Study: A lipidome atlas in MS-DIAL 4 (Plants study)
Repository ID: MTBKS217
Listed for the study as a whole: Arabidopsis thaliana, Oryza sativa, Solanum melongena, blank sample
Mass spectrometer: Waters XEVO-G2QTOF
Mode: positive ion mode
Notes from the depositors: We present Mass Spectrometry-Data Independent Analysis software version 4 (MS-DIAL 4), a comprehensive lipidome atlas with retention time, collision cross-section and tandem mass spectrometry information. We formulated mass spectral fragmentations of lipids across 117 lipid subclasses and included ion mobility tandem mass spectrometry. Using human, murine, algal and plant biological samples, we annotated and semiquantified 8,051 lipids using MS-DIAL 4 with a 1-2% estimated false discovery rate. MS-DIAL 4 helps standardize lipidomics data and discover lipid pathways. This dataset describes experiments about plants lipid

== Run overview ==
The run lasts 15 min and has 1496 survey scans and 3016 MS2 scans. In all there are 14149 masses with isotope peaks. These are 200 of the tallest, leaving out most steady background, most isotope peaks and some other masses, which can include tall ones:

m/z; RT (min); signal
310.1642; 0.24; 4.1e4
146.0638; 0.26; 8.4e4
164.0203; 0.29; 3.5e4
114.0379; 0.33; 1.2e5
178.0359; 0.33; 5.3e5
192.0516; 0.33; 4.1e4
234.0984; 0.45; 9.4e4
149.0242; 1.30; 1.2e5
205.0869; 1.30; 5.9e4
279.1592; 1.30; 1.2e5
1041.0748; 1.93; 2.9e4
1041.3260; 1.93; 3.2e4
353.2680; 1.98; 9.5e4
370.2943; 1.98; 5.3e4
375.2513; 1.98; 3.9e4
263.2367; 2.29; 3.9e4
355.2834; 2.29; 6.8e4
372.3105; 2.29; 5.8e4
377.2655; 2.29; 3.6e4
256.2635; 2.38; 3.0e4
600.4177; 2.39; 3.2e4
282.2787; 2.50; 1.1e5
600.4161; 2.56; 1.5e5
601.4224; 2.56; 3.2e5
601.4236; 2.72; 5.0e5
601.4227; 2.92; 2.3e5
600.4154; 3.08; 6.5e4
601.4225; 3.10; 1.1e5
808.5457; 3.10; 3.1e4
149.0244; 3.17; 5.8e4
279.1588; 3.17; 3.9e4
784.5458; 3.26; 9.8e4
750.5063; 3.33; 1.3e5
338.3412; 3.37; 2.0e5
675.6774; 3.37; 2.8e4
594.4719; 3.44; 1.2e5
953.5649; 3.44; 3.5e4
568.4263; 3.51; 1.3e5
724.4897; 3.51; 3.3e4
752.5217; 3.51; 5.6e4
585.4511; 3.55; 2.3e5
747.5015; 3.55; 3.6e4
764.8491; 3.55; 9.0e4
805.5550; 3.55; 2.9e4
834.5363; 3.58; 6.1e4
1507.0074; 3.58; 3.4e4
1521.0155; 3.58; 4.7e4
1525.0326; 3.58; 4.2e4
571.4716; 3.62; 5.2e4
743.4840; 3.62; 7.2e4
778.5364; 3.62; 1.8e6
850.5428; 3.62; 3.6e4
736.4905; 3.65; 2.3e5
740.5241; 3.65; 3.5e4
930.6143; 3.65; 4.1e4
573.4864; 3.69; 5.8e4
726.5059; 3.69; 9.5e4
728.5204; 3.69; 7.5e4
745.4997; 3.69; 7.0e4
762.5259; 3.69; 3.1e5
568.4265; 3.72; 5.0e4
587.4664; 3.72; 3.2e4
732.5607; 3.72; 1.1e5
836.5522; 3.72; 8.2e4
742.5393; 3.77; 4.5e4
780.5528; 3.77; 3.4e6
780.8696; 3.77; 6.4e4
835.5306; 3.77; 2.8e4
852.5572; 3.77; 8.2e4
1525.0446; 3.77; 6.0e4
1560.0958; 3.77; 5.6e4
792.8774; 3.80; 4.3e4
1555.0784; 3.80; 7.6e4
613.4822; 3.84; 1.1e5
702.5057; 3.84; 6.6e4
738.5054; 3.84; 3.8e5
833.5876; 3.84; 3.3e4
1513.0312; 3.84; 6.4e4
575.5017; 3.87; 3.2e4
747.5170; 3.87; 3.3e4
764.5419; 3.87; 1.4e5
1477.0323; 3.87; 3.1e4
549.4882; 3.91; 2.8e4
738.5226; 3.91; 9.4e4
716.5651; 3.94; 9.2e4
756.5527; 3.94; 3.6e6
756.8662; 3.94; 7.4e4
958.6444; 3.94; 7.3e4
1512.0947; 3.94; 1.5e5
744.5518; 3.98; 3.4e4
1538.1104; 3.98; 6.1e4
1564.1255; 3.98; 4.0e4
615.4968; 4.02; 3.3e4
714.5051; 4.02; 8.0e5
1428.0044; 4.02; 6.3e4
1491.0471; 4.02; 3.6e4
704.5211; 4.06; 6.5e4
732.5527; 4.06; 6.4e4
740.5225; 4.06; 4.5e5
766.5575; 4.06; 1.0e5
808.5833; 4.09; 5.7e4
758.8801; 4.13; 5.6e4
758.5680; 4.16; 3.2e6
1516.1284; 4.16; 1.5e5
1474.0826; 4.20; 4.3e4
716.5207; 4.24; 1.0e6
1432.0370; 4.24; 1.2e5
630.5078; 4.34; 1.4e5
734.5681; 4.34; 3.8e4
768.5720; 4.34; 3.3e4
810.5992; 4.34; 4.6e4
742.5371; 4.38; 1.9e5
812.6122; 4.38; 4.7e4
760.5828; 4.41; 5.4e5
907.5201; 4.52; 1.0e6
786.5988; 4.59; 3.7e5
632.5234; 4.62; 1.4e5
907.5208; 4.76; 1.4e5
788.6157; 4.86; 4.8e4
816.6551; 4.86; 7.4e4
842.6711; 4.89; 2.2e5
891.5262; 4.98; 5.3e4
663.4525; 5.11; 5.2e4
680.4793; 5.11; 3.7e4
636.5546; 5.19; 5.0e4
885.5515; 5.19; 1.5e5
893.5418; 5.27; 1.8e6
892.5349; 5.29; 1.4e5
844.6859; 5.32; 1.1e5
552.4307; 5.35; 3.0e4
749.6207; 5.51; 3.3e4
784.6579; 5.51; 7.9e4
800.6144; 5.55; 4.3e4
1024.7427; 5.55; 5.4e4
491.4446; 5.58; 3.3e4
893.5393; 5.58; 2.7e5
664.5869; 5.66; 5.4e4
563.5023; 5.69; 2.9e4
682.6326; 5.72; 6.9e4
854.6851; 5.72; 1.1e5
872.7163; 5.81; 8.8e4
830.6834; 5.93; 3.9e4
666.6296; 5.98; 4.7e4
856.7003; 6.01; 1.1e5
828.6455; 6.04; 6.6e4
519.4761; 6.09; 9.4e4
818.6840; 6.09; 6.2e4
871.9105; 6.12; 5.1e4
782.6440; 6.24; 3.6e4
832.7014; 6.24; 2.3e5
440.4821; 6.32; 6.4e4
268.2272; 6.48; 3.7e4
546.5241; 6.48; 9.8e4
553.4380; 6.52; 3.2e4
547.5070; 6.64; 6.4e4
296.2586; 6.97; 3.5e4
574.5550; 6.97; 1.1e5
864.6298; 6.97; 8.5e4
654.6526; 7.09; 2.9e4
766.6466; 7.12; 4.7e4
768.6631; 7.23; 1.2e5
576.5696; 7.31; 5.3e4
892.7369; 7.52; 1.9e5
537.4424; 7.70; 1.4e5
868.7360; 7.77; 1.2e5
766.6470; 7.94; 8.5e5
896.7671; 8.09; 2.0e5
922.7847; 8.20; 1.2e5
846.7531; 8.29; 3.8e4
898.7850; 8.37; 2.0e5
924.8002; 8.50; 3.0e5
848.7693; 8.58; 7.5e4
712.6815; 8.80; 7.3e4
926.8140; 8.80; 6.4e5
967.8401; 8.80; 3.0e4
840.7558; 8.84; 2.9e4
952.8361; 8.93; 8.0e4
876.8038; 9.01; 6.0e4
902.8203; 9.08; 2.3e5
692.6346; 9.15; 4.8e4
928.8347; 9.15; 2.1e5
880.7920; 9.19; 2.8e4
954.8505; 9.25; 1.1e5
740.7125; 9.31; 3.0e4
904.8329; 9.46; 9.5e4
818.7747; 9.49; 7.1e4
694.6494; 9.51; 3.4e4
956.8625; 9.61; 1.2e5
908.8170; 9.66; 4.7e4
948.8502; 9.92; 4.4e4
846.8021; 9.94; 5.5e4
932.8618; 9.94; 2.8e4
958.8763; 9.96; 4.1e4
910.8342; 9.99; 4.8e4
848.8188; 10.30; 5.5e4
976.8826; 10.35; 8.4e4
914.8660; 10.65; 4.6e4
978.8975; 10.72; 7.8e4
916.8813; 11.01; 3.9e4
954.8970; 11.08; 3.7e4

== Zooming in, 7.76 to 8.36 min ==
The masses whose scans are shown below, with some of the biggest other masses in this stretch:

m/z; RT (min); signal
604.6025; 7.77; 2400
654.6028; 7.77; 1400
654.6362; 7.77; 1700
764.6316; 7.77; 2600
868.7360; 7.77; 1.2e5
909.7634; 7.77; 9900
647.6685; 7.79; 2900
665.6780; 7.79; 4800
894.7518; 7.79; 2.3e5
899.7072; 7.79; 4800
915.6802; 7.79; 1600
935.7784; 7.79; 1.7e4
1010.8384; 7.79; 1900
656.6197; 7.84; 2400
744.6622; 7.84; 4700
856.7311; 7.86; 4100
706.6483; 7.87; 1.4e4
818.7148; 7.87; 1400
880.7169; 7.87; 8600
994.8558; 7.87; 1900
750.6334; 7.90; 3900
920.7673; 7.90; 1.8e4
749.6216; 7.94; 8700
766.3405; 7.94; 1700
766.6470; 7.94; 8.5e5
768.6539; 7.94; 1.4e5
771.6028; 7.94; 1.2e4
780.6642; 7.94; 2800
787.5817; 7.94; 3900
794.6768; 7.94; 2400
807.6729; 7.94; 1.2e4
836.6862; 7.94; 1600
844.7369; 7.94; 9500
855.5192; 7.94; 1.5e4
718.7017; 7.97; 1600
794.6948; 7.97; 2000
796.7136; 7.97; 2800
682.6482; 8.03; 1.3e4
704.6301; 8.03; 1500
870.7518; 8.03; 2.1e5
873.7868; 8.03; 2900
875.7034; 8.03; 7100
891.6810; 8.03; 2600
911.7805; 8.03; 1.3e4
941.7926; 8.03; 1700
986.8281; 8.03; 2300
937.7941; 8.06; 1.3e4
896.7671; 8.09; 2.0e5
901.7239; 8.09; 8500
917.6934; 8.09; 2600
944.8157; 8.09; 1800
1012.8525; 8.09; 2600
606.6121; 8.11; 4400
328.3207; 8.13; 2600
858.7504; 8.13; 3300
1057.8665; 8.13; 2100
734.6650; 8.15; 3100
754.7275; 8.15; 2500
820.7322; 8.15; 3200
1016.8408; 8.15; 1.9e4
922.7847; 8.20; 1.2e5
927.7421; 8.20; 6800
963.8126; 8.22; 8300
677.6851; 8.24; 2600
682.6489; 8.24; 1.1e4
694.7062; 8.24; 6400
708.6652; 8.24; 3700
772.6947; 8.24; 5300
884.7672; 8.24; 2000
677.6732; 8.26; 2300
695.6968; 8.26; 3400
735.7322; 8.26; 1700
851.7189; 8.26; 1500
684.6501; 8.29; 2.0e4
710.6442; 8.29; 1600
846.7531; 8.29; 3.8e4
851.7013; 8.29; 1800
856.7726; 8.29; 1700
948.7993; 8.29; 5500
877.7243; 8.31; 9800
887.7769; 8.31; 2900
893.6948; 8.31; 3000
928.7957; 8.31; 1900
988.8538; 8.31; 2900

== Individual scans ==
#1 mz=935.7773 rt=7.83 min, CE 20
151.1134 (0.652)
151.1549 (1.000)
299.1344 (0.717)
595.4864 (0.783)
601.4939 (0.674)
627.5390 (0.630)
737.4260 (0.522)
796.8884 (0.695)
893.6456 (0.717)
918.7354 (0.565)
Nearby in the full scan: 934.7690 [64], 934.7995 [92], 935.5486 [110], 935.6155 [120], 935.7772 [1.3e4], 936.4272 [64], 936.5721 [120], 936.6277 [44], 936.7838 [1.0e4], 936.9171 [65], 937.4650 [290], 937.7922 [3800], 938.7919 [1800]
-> Composition C59H103N2O6+; not identified further. Another ion of the same compound would help confirm this.

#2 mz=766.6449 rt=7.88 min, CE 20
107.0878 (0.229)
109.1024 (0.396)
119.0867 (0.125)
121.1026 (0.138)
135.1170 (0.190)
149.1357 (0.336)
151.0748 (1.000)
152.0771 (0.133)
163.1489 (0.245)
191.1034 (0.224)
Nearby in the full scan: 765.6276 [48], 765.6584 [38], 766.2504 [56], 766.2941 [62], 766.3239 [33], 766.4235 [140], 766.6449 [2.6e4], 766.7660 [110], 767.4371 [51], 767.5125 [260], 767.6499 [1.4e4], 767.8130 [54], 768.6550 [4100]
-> Tentative composition C53H84NO2+. A better scan would help confirm this.

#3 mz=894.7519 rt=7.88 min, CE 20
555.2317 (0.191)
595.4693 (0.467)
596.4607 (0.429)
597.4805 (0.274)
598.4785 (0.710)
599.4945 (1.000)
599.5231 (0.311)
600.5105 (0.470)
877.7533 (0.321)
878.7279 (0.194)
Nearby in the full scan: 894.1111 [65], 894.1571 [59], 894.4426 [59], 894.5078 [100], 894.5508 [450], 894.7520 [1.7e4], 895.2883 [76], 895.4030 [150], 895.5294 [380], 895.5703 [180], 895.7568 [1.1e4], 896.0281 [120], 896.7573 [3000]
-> Composition C57H100NO6+; not identified further. Estimated probability 0.99. Likely class: Glycerolipids.
Assigned peaks:
  878.7279 = C56H96NO6+ loss of CH4
  877.7533 = C57H99NO5+•
  600.5105 = C39H68O4+•
  599.5231 = C36H71O6+
  599.4945 = C38H65NO4+•
  597.4805 = C38H63NO4+•

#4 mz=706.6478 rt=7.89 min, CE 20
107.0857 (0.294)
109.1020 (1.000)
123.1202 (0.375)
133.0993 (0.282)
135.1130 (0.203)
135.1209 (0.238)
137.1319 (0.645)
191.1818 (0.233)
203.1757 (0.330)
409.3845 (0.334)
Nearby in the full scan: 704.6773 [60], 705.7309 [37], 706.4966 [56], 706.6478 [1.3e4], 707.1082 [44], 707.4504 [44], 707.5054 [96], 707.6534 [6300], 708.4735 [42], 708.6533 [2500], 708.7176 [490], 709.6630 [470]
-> Ion C48H84NO2+, likely [M+NH4]+ of C48H80O2; structure open. Much of the strong signal is not assigned to this ion.

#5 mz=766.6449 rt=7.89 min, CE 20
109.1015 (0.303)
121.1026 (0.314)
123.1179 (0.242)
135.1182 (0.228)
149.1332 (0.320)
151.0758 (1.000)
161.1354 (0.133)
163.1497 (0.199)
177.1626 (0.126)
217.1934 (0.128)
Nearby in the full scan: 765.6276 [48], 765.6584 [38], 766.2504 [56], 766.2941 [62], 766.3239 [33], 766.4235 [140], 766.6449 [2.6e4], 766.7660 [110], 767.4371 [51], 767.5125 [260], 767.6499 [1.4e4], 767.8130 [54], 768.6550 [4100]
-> Ion C53H84NO2+, likely [M+NH4]+ of C53H80O2; structure open. Estimated probability 0.85.
Ranked candidates for C53H80O2 [M+NH4]+:
  Plastoquinone, CC(C)=CCCC(C)=CCCC(C)=CCCC(C)=CCCC(C)=CCCC(C)=CCCC(C)=CCCC(C)=CCCC(C)=CCC1=CC(=O)C(C)=C(C)C1=O, p=0.46
  CC(C)=CCCC(C)=CCCC(C)=CCCC(C)=CCCC(C)=CCCC=C(C)CCC(C)=CCCC(C)=CCCC(C)=CCC1=CC(=O)C(C)=C(C)C1=O, p=0.04
  something else, p=0.50
Assigned peaks:
  163.1497 = C12H19+
  151.0758 = C9H11O2+
  149.1332 = C11H17+
  123.1179 = C9H15+
  109.1015 = C8H13+

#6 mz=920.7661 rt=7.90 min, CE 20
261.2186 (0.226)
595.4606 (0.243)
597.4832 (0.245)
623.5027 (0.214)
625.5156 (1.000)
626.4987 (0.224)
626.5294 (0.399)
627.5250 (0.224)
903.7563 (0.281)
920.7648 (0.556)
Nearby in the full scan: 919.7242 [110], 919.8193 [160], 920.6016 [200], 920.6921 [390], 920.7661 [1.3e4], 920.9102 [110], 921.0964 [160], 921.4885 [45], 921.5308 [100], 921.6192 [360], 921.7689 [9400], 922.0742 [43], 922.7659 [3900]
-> Unassigned.

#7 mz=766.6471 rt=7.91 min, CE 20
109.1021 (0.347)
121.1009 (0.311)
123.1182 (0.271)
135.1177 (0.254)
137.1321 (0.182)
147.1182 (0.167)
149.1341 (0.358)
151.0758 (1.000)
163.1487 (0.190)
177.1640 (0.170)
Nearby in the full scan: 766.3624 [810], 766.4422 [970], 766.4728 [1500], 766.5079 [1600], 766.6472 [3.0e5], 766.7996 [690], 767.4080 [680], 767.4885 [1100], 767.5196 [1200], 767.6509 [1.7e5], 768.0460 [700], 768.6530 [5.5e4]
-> Ion C53H84NO2+, likely [M+NH4]+ of C53H80O2; structure open. Estimated probability 0.85.
Ranked candidates for C53H80O2 [M+NH4]+:
  Plastoquinone, CC(C)=CCCC(C)=CCCC(C)=CCCC(C)=CCCC(C)=CCCC(C)=CCCC(C)=CCCC(C)=CCCC(C)=CCC1=CC(=O)C(C)=C(C)C1=O, p=0.46
  CC(C)=CCCC(C)=CCCC(C)=CCCC(C)=CCCC(C)=CCCC=C(C)CCC(C)=CCCC(C)=CCCC(C)=CCC1=CC(=O)C(C)=C(C)C1=O, p=0.04
  something else, p=0.50
Assigned peaks:
  177.1640 = C13H21+
  163.1487 = C12H19+
  151.0758 = C9H11O2+
  149.1341 = C11H17+
  147.1182 = C11H15+
  137.1321 = C10H17+
  123.1182 = C9H15+
  109.1021 = C8H13+

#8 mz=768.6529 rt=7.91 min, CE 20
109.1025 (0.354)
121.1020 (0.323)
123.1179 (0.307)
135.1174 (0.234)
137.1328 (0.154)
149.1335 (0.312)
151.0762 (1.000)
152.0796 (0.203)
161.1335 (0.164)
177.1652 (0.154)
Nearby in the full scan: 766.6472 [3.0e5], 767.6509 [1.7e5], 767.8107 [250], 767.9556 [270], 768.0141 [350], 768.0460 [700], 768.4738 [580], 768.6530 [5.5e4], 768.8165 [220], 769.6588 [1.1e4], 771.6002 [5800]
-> Tentative composition C53H84NO2+. The selected precursor is its M+2 isotope peak. Estimated probability 0.70.

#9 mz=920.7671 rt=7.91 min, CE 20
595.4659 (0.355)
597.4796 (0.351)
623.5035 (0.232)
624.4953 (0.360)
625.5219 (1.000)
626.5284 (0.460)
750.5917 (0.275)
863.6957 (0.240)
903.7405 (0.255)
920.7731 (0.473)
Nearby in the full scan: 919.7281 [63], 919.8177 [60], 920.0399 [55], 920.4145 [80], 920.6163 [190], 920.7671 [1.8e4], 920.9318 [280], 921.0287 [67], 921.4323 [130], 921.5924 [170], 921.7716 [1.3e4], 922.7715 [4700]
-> Composition C59H102NO6+; not identified further. Estimated probability 0.98. Likely class: Glycerolipids.
Assigned peaks:
  920.7731 = C59H102NO6+ precursor
  626.5284 = C41H70O4+•
  625.5219 = C41H69O4+
  623.5035 = C41H67O4+
  597.4796 = C38H63NO4+•
  595.4659 = C38H61NO4+•

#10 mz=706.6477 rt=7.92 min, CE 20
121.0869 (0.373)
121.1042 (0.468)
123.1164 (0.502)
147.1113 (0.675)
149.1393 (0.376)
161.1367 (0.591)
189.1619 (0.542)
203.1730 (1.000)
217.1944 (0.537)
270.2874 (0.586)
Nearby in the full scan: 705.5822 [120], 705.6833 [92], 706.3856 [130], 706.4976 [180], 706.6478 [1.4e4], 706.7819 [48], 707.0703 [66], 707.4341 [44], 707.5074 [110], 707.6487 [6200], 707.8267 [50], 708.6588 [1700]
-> Tentative composition C48H84NO2+. Much of the strong signal is not assigned to this ion.

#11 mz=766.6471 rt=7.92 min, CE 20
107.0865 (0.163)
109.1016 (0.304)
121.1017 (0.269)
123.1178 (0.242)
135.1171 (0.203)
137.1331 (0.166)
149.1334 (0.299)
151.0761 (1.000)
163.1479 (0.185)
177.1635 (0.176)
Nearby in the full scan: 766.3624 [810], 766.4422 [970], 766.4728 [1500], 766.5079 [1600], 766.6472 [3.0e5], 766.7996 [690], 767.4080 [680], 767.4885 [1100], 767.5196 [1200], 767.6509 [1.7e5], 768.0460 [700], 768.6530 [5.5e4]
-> Ion C53H84NO2+, likely [M+NH4]+ of C53H80O2; structure open. Estimated probability 0.85.
Ranked candidates for C53H80O2 [M+NH4]+:
  Plastoquinone, CC(C)=CCCC(C)=CCCC(C)=CCCC(C)=CCCC(C)=CCCC(C)=CCCC(C)=CCCC(C)=CCCC(C)=CCC1=CC(=O)C(C)=C(C)C1=O, p=0.46
  CC(C)=CCCC(C)=CCCC(C)=CCCC(C)=CCCC(C)=CCCC=C(C)CCC(C)=CCCC(C)=CCCC(C)=CCC1=CC(=O)C(C)=C(C)C1=O, p=0.04
  something else, p=0.50
Assigned peaks:
  177.1635 = C13H21+
  163.1479 = C12H19+
  151.0761 = C9H11O2+
  149.1334 = C11H17+
  137.1331 = C10H17+
  123.1178 = C9H15+
  109.1016 = C8H13+
  107.0865 = C8H11+

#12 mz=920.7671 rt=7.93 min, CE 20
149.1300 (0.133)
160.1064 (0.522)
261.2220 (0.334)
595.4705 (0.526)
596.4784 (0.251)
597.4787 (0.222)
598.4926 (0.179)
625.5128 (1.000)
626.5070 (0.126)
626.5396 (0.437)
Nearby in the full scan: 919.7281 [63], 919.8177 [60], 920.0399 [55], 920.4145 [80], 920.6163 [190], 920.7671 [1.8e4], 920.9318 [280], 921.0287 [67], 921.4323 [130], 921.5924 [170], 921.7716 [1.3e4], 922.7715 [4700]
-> Composition C59H102NO6+; not identified further. Estimated probability 0.98. Likely class: Glycerolipids.
Assigned peaks:
  626.5396 = C37H72NO6+
  625.5128 = C40H67NO4+•
  597.4787 = C38H63NO4+•
  596.4784 = C39H64O4+•
  595.4705 = C39H63O4+
  261.2220 = C18H29O+

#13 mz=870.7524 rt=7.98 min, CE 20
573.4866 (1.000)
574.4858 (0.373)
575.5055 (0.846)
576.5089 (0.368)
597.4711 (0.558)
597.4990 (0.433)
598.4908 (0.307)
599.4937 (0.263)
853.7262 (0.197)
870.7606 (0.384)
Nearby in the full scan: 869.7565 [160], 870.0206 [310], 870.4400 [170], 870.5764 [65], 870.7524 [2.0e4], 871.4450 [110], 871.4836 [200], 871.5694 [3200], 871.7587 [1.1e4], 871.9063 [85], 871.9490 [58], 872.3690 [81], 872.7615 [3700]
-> Composition C55H100NO6+; not identified further. Estimated probability 0.99. Likely class: Glycerolipids.
Assigned peaks:
  870.7606 = C55H100NO6+ precursor
  853.7262 = C55H97O6+ loss of NH3
  599.4937 = C38H65NO4+•
  575.5055 = C37H67O4+
  574.4858 = C36H64NO4+
  573.4866 = C37H65O4+

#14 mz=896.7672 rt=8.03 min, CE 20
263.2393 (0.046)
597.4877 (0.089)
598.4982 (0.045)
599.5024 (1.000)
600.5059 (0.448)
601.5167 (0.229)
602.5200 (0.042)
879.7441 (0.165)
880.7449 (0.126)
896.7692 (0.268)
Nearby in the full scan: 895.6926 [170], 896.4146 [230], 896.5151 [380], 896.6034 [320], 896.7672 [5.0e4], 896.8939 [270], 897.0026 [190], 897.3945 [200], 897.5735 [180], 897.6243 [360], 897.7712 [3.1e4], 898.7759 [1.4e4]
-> Level 3: TG 54:6 | C57H98O6 | [M+NH4]+.
Assigned peaks:
  896.7692 = C57H102NO6+ precursor
  880.7449 = C56H98NO6+ loss of CH4
  879.7441 = C57H99O6+ loss of NH3
  599.5024 = C39H67O4+
  597.4877 = C39H65O4+
  263.2393 = C18H31O+

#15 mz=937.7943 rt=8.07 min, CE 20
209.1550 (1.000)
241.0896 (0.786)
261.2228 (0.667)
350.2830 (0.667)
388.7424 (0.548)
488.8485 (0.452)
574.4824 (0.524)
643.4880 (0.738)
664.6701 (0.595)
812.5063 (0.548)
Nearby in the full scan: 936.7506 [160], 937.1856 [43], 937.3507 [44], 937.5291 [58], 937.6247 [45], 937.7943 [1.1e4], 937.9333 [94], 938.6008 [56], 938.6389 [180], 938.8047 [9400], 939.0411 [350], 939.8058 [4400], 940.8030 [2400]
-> Composition C59H105N2O6+; not identified further. Another ion of the same compound would help confirm this. Estimated probability 0.95.
Assigned peaks:
  664.6701 = C46H84N2+•
  643.4880 = C39H65NO6+•
  574.4824 = C36H64NO4+
  350.2830 = C22H38O3+•
  261.2228 = C18H29O+
  241.0896 = C18H11N+•
  209.1550 = C13H21O2+

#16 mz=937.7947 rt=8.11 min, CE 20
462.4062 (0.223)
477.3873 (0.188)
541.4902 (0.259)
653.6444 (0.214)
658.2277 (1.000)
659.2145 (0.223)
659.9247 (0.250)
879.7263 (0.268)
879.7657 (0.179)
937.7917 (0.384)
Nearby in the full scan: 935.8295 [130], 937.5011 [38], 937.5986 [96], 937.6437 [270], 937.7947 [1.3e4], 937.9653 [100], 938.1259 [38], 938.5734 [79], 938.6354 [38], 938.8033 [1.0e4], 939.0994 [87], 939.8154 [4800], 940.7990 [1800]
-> Composition C59H105N2O6+; not identified further. Another ion of the same compound would help confirm this. Estimated probability 0.97.
Assigned peaks:
  937.7917 = C59H105N2O6+ precursor
  879.7657 = C57H101NO5+•
  879.7263 = C55H95N2O6+ loss of C4H10
  653.6444 = C42H85O4+
  541.4902 = C36H63NO2+•
  477.3873 = C32H49N2O+

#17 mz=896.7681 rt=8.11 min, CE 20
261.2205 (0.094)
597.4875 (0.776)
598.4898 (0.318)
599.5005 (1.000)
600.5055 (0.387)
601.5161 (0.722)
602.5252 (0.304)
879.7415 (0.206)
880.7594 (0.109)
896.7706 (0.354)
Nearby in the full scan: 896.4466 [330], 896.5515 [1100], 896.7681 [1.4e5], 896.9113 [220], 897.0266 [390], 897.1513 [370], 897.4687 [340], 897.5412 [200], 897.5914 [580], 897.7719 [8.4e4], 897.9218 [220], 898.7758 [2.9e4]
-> Composition C57H102NO6+; not identified further. Estimated probability 1.00. Likely class: Glycerolipids.
Assigned peaks:
  896.7706 = C57H102NO6+ precursor
  880.7594 = C57H100O6+•
  879.7415 = C57H99O6+ loss of NH3
  602.5252 = C39H70O4+•
  597.4875 = C39H65O4+

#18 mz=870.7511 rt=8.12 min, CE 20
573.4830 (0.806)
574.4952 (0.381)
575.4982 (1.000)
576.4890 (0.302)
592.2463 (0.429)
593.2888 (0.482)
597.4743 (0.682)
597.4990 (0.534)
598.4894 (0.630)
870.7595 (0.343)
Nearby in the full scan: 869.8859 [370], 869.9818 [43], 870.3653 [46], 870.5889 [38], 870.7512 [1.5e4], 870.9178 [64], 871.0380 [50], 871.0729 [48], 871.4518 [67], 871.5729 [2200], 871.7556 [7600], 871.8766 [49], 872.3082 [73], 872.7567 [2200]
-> Composition C55H100NO6+; not identified further.

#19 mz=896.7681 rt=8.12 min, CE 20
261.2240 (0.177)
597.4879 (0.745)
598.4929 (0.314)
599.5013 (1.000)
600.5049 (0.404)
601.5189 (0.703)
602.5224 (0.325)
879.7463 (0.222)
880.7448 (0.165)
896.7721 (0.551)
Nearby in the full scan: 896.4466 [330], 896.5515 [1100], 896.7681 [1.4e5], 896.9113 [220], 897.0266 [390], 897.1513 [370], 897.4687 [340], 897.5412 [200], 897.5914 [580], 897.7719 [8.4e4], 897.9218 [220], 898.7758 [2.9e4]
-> Composition C57H102NO6+; not identified further. Estimated probability 1.00. Likely class: Glycerolipids.
Assigned peaks:
  896.7721 = C57H102NO6+ precursor
  880.7448 = C56H98NO6+ loss of CH4
  879.7463 = C57H99O6+ loss of NH3
  601.5189 = C39H69O4+
  597.4879 = C39H65O4+
  261.2240 = C18H29O+

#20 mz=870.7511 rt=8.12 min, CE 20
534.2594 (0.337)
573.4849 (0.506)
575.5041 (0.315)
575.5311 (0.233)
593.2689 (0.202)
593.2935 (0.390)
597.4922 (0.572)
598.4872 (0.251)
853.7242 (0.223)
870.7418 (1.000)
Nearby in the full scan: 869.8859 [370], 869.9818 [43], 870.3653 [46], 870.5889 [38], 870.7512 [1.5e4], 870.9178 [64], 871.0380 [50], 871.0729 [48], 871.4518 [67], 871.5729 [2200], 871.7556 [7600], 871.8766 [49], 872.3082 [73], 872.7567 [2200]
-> The ion is best explained as C55H100NO6+.
Assigned peaks:
  598.4872 = C38H64NO4+
  597.4922 = C39H65O4+
  575.5041 = C37H67O4+

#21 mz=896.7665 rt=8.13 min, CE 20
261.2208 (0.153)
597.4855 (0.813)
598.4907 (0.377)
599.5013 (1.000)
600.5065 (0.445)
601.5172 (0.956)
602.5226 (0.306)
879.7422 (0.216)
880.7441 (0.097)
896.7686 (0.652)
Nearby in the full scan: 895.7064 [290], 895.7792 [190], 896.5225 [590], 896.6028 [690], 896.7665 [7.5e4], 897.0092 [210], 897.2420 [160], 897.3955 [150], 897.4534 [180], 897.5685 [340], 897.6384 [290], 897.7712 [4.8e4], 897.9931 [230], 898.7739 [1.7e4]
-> [M+NH4]+ of TG 54:6, C57H98O6 (rule-based lipid annotation).
Assigned peaks:
  896.7686 = C57H102NO6+ precursor
  879.7422 = C57H99O6+ loss of NH3
  261.2208 = C18H29O+

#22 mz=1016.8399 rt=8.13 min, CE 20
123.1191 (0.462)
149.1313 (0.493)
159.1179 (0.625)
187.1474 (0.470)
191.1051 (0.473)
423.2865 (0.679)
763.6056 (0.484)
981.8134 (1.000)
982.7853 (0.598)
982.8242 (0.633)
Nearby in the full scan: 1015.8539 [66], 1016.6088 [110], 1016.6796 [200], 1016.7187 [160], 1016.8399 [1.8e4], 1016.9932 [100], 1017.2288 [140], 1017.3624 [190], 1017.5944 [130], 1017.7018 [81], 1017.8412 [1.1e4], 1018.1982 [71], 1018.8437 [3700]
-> Tentative composition C62H115NO7P+.

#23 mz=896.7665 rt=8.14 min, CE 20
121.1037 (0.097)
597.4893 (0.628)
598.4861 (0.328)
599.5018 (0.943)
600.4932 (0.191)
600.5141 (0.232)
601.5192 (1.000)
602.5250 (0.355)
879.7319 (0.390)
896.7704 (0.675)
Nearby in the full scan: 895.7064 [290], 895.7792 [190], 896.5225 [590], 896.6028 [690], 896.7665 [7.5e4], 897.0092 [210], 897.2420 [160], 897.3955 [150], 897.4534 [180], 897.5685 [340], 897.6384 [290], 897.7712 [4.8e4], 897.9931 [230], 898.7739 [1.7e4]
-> Composition C57H102NO6+; not identified further. Estimated probability 0.97. Likely class: Glycerolipids. A better scan would help confirm this.
Assigned peaks:
  896.7704 = C57H102NO6+ precursor
  601.5192 = C39H69O4+
  600.5141 = C39H68O4+•
  599.5018 = C39H67O4+
  598.4861 = C38H64NO4+
  597.4893 = C39H65O4+

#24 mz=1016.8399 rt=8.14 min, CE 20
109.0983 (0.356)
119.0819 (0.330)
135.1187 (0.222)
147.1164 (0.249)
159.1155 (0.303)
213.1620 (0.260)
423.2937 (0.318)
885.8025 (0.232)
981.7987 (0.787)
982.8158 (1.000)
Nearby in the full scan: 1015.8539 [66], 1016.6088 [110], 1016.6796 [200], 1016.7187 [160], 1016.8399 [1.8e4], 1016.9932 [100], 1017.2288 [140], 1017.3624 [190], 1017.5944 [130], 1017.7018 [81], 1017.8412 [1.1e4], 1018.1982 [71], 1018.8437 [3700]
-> No annotation.

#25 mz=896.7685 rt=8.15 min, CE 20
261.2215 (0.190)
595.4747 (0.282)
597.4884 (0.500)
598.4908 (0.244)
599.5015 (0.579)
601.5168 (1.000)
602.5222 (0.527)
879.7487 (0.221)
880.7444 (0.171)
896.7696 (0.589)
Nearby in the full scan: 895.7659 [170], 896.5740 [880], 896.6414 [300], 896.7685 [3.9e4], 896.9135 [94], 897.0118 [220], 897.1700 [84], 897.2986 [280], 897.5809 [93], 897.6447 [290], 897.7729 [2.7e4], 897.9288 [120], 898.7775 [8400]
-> triacylglycerol; TG 54:6; C57H98O6; [M+NH4]+.
Assigned peaks:
  896.7696 = C57H102NO6+ precursor
  880.7444 = C56H98NO6+ loss of CH4
  879.7487 = C57H99O6+ loss of NH3
  597.4884 = C39H65O4+
  595.4747 = C39H63O4+
  261.2215 = C18H29O+

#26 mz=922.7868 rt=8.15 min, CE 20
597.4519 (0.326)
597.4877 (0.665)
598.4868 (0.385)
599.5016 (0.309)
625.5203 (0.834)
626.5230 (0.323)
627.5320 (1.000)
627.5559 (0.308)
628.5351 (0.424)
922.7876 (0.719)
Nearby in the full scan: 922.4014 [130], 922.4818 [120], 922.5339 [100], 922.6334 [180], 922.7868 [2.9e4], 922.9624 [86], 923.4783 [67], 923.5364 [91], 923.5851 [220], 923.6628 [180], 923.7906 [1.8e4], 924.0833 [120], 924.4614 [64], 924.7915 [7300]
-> Composition C59H104NO6+; not identified further. Estimated probability 0.99. Likely class: Glycerolipids.
Assigned peaks:
  922.7876 = C59H104NO6+ precursor
  627.5559 = C38H75O6+
  625.5203 = C41H69O4+
  598.4868 = C38H64NO4+
  597.4877 = C39H65O4+
  597.4519 = C38H61O5+

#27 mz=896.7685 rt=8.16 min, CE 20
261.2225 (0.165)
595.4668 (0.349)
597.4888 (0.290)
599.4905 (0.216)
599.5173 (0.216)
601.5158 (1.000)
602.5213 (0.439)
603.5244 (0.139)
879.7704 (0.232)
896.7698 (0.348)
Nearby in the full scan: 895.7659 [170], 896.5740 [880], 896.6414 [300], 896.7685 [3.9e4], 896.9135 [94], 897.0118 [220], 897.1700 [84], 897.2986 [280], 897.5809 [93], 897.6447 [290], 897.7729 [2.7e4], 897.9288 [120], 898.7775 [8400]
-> Composition C57H102NO6+; not identified further. A better scan would help confirm this.

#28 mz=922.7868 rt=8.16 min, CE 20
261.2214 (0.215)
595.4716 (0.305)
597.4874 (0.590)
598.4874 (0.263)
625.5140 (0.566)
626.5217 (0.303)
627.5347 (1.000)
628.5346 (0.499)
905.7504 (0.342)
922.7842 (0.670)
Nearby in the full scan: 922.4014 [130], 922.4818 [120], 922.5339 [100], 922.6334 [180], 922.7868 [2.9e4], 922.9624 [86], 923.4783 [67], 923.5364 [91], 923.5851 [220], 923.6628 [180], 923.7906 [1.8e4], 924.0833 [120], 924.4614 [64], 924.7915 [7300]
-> Composition C59H104NO6+; not identified further. Estimated probability 0.97. Likely class: Glycerolipids. A better scan would help confirm this.
Assigned peaks:
  922.7842 = C59H104NO6+ precursor
  628.5346 = C40H70NO4+
  627.5347 = C41H71O4+
  598.4874 = C38H64NO4+
  597.4874 = C39H65O4+
  595.4716 = C39H63O4+
  261.2214 = C18H29O+

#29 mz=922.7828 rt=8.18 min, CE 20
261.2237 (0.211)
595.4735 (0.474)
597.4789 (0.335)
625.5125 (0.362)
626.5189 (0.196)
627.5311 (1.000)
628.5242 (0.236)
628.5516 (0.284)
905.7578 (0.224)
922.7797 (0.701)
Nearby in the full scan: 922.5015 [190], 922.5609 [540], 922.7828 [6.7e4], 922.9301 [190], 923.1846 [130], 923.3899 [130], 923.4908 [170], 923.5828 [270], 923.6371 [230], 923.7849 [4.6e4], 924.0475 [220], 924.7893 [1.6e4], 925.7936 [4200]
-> Level 4: C59H104NO6+.
Assigned peaks:
  922.7797 = C59H104NO6+ precursor
  905.7578 = C59H101O6+ loss of NH3
  628.5516 = C37H74NO6+
  626.5189 = C40H68NO4+
  625.5125 = C40H67NO4+•
  597.4789 = C38H63NO4+•
  595.4735 = C39H63O4+
  261.2237 = C18H29O+

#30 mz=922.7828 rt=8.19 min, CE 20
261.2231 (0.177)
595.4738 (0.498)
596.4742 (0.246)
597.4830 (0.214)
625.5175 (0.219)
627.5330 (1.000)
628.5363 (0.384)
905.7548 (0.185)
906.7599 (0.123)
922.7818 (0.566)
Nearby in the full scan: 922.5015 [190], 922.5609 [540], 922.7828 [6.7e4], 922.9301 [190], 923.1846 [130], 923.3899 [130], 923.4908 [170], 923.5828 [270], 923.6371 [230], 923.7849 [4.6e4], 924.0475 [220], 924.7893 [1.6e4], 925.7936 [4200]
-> Formula only (level 4): ion C59H104NO6+; adduct uncertain.
Assigned peaks:
  922.7818 = C59H104NO6+ precursor
  906.7599 = C58H100NO6+ loss of CH4
  627.5330 = C41H71O4+
  625.5175 = C41H69O4+
  595.4738 = C39H63O4+
  261.2231 = C18H29O+

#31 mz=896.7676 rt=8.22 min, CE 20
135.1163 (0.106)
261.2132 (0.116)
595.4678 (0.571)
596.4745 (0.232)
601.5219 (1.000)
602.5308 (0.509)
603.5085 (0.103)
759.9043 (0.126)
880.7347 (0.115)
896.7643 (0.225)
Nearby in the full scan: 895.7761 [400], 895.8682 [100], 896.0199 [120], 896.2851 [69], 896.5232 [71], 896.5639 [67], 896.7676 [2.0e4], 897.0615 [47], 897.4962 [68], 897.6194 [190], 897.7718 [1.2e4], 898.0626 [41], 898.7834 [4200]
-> Ion C57H102NO6+, likely [M+NH4]+ of C57H98O6; structure open. Estimated probability 0.98. Likely class: Glycerolipids.
Assigned peaks:
  896.7643 = C57H102NO6+ precursor
  602.5308 = C39H70O4+•
  601.5219 = C39H69O4+

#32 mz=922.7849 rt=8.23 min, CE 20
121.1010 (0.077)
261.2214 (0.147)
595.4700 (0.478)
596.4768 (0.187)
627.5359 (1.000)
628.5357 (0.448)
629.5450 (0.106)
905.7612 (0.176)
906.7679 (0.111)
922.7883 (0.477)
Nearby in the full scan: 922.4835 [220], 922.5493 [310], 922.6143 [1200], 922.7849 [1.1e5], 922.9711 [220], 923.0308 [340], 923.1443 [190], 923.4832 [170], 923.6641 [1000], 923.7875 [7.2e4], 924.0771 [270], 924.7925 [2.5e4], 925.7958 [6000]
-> Composition C59H104NO6+; not identified further. Estimated probability 1.00. Likely class: Glycerolipids.
Assigned peaks:
  922.7883 = C59H104NO6+ precursor
  906.7679 = C59H102O6+•
  905.7612 = C59H101O6+ loss of NH3
  628.5357 = C40H70NO4+
  627.5359 = C41H71O4+
  261.2214 = C18H29O+

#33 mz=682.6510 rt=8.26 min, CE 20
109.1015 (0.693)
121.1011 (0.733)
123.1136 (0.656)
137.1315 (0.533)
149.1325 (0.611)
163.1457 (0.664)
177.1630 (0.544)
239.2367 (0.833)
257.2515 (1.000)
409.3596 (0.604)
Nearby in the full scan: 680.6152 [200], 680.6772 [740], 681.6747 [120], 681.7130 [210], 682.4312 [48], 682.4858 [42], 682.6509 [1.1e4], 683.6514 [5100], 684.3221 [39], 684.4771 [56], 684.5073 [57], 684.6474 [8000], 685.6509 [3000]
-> Tentative composition C46H84NO2+. A better scan would help confirm this. Much of the strong signal is not assigned to this ion.

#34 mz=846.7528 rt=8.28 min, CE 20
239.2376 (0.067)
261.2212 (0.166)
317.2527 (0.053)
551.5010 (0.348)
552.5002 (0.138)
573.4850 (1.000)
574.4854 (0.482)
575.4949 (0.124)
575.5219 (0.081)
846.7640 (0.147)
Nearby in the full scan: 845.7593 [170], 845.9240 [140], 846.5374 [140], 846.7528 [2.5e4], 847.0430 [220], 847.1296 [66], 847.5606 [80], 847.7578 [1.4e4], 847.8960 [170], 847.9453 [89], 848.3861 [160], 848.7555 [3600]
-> Composition C53H100NO6+; not identified further.

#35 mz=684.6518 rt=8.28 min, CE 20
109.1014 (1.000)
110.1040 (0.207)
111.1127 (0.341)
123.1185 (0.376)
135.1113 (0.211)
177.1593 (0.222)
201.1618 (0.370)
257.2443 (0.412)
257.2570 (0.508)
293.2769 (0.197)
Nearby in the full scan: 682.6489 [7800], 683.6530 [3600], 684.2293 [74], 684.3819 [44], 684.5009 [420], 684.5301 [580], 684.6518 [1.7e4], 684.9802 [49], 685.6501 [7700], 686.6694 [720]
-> Tentative composition C42H86NO5+. Much of the strong signal is not assigned to this ion.

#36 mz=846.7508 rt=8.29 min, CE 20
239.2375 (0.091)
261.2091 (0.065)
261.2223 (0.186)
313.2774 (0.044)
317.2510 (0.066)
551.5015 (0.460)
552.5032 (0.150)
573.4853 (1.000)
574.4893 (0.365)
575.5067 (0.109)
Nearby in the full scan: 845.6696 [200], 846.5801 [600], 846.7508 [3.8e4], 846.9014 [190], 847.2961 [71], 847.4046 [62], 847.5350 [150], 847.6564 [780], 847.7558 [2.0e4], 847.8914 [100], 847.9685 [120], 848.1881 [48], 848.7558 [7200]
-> Composition C53H100NO6+; not identified further.

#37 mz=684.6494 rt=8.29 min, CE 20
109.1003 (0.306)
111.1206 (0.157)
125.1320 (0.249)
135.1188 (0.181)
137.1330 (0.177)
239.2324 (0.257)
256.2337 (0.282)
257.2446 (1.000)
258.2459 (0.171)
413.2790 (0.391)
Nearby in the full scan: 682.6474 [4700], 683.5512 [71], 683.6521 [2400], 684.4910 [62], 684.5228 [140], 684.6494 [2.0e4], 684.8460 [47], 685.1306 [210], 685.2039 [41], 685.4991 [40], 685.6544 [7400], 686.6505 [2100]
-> Tentative composition C42H86NO5+. Much of the strong signal is not assigned to this ion.

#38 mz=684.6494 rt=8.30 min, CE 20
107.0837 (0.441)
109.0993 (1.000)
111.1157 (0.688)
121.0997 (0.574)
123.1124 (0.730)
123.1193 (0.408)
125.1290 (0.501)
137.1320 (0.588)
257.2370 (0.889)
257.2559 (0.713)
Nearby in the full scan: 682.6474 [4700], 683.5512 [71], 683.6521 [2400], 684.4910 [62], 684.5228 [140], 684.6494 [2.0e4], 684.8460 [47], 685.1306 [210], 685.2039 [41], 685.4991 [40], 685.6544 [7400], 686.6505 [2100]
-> Tentative composition C42H86NO5+. Much of the strong signal is not assigned to this ion.

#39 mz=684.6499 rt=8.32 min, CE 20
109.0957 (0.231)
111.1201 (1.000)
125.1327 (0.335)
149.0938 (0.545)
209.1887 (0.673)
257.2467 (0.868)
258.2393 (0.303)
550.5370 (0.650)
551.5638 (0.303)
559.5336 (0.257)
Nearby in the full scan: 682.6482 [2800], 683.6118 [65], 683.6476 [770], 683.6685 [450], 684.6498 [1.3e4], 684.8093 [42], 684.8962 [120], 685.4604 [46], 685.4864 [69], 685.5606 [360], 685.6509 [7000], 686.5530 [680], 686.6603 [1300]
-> Tentative composition C42H86NO5+.

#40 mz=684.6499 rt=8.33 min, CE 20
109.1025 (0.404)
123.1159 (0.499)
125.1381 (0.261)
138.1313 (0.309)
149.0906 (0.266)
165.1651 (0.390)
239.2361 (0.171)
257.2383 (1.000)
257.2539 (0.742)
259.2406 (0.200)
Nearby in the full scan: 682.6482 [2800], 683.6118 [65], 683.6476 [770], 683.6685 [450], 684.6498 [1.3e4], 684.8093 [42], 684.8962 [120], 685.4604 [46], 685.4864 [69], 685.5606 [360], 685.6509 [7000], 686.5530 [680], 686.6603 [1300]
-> Tentative composition C42H86NO5+. A better scan would help confirm this. Much of the strong signal is not assigned to this ion.

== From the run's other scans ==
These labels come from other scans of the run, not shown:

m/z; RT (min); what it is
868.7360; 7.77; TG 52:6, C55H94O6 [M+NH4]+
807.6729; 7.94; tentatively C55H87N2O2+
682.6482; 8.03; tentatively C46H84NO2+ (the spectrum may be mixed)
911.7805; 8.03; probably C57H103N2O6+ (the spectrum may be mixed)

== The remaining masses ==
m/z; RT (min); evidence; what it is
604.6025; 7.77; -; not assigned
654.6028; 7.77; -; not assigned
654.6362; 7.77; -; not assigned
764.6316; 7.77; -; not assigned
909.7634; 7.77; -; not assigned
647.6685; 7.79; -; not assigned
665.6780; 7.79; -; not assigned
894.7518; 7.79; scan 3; C57H100NO6+
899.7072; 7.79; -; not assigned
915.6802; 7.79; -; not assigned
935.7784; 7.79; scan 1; probably C59H103N2O6+
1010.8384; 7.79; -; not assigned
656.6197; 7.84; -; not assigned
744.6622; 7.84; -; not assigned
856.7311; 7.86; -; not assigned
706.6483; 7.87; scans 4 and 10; probably C48H80O2 [M+NH4]+ (the spectrum may be mixed)
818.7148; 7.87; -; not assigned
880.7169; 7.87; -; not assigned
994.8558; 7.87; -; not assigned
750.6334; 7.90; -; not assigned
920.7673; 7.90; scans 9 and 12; C59H102NO6+
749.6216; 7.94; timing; probably [M+H]+ of the molecule that gives 766.6470 (C53H80O2)
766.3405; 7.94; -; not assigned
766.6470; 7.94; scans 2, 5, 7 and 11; probably C53H80O2 [M+NH4]+
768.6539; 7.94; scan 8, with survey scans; probably an isotope peak of 766.6470
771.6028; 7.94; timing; probably [M+Na]+ of the molecule that gives 766.6470 (C53H80O2)
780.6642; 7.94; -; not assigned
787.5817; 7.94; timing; probably [M+K]+ of the molecule that gives 766.6470 (C53H80O2)
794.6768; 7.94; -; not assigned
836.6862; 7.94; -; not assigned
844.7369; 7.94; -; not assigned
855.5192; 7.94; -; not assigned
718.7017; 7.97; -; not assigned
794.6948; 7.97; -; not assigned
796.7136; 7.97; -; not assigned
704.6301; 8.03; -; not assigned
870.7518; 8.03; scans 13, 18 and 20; C55H100NO6+, which with 875.7034 and 891.6810 fits [M+NH4]+ of C55H96O6
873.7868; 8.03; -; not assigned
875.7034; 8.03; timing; probably [M+Na]+ of the molecule that gives 870.7518 (C55H96O6)
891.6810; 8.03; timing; probably [M+K]+ of the molecule that gives 870.7518 (C55H96O6)
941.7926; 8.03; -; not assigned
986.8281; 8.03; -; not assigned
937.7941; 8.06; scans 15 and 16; probably C59H105N2O6+
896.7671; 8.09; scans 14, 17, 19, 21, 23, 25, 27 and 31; TG 54:6, C57H98O6 [M+NH4]+
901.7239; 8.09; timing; probably [M+Na]+ of the molecule that gives 896.7671 (TG 54:6)
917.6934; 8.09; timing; probably [M+K]+ of the molecule that gives 896.7671 (TG 54:6)
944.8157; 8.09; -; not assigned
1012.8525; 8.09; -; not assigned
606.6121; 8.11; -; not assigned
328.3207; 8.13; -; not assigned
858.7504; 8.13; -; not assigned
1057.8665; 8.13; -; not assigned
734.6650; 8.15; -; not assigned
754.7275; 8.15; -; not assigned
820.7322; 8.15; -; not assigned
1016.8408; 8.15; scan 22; tentatively C62H115NO7P+
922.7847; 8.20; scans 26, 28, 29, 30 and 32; C59H104NO6+
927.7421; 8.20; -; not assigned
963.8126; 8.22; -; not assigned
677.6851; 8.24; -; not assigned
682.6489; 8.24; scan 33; tentatively C46H84NO2+ (the spectrum may be mixed)
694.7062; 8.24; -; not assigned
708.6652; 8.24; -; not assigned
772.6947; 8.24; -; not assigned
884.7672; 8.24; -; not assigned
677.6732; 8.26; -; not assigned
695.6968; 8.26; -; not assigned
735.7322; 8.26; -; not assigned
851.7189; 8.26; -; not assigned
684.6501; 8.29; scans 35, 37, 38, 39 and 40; tentatively C42H86NO5+ (the spectrum may be mixed)
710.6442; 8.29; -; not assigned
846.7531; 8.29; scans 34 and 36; probably C53H100NO6+
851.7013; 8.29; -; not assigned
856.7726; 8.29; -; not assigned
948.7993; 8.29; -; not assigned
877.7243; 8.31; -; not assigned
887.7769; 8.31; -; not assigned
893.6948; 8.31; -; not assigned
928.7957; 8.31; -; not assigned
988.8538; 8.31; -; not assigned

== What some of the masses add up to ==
- At 7.94 min, 4 masses probably come from one molecule, C53H80O2: 766.6470 [M+NH4]+, 749.6216 [M+H]+, 771.6028 [M+Na]+ and 787.5817 [M+K]+.
- At 8.03 min, 3 masses probably come from one molecule, C55H96O6: 870.7518 [M+NH4]+, 875.7034 [M+Na]+ and 891.6810 [M+K]+.
- At 8.09 min, 3 masses probably come from one molecule, TG 54:6 (C57H98O6): 896.7671 [M+NH4]+, 901.7239 [M+Na]+ and 917.6934 [M+K]+.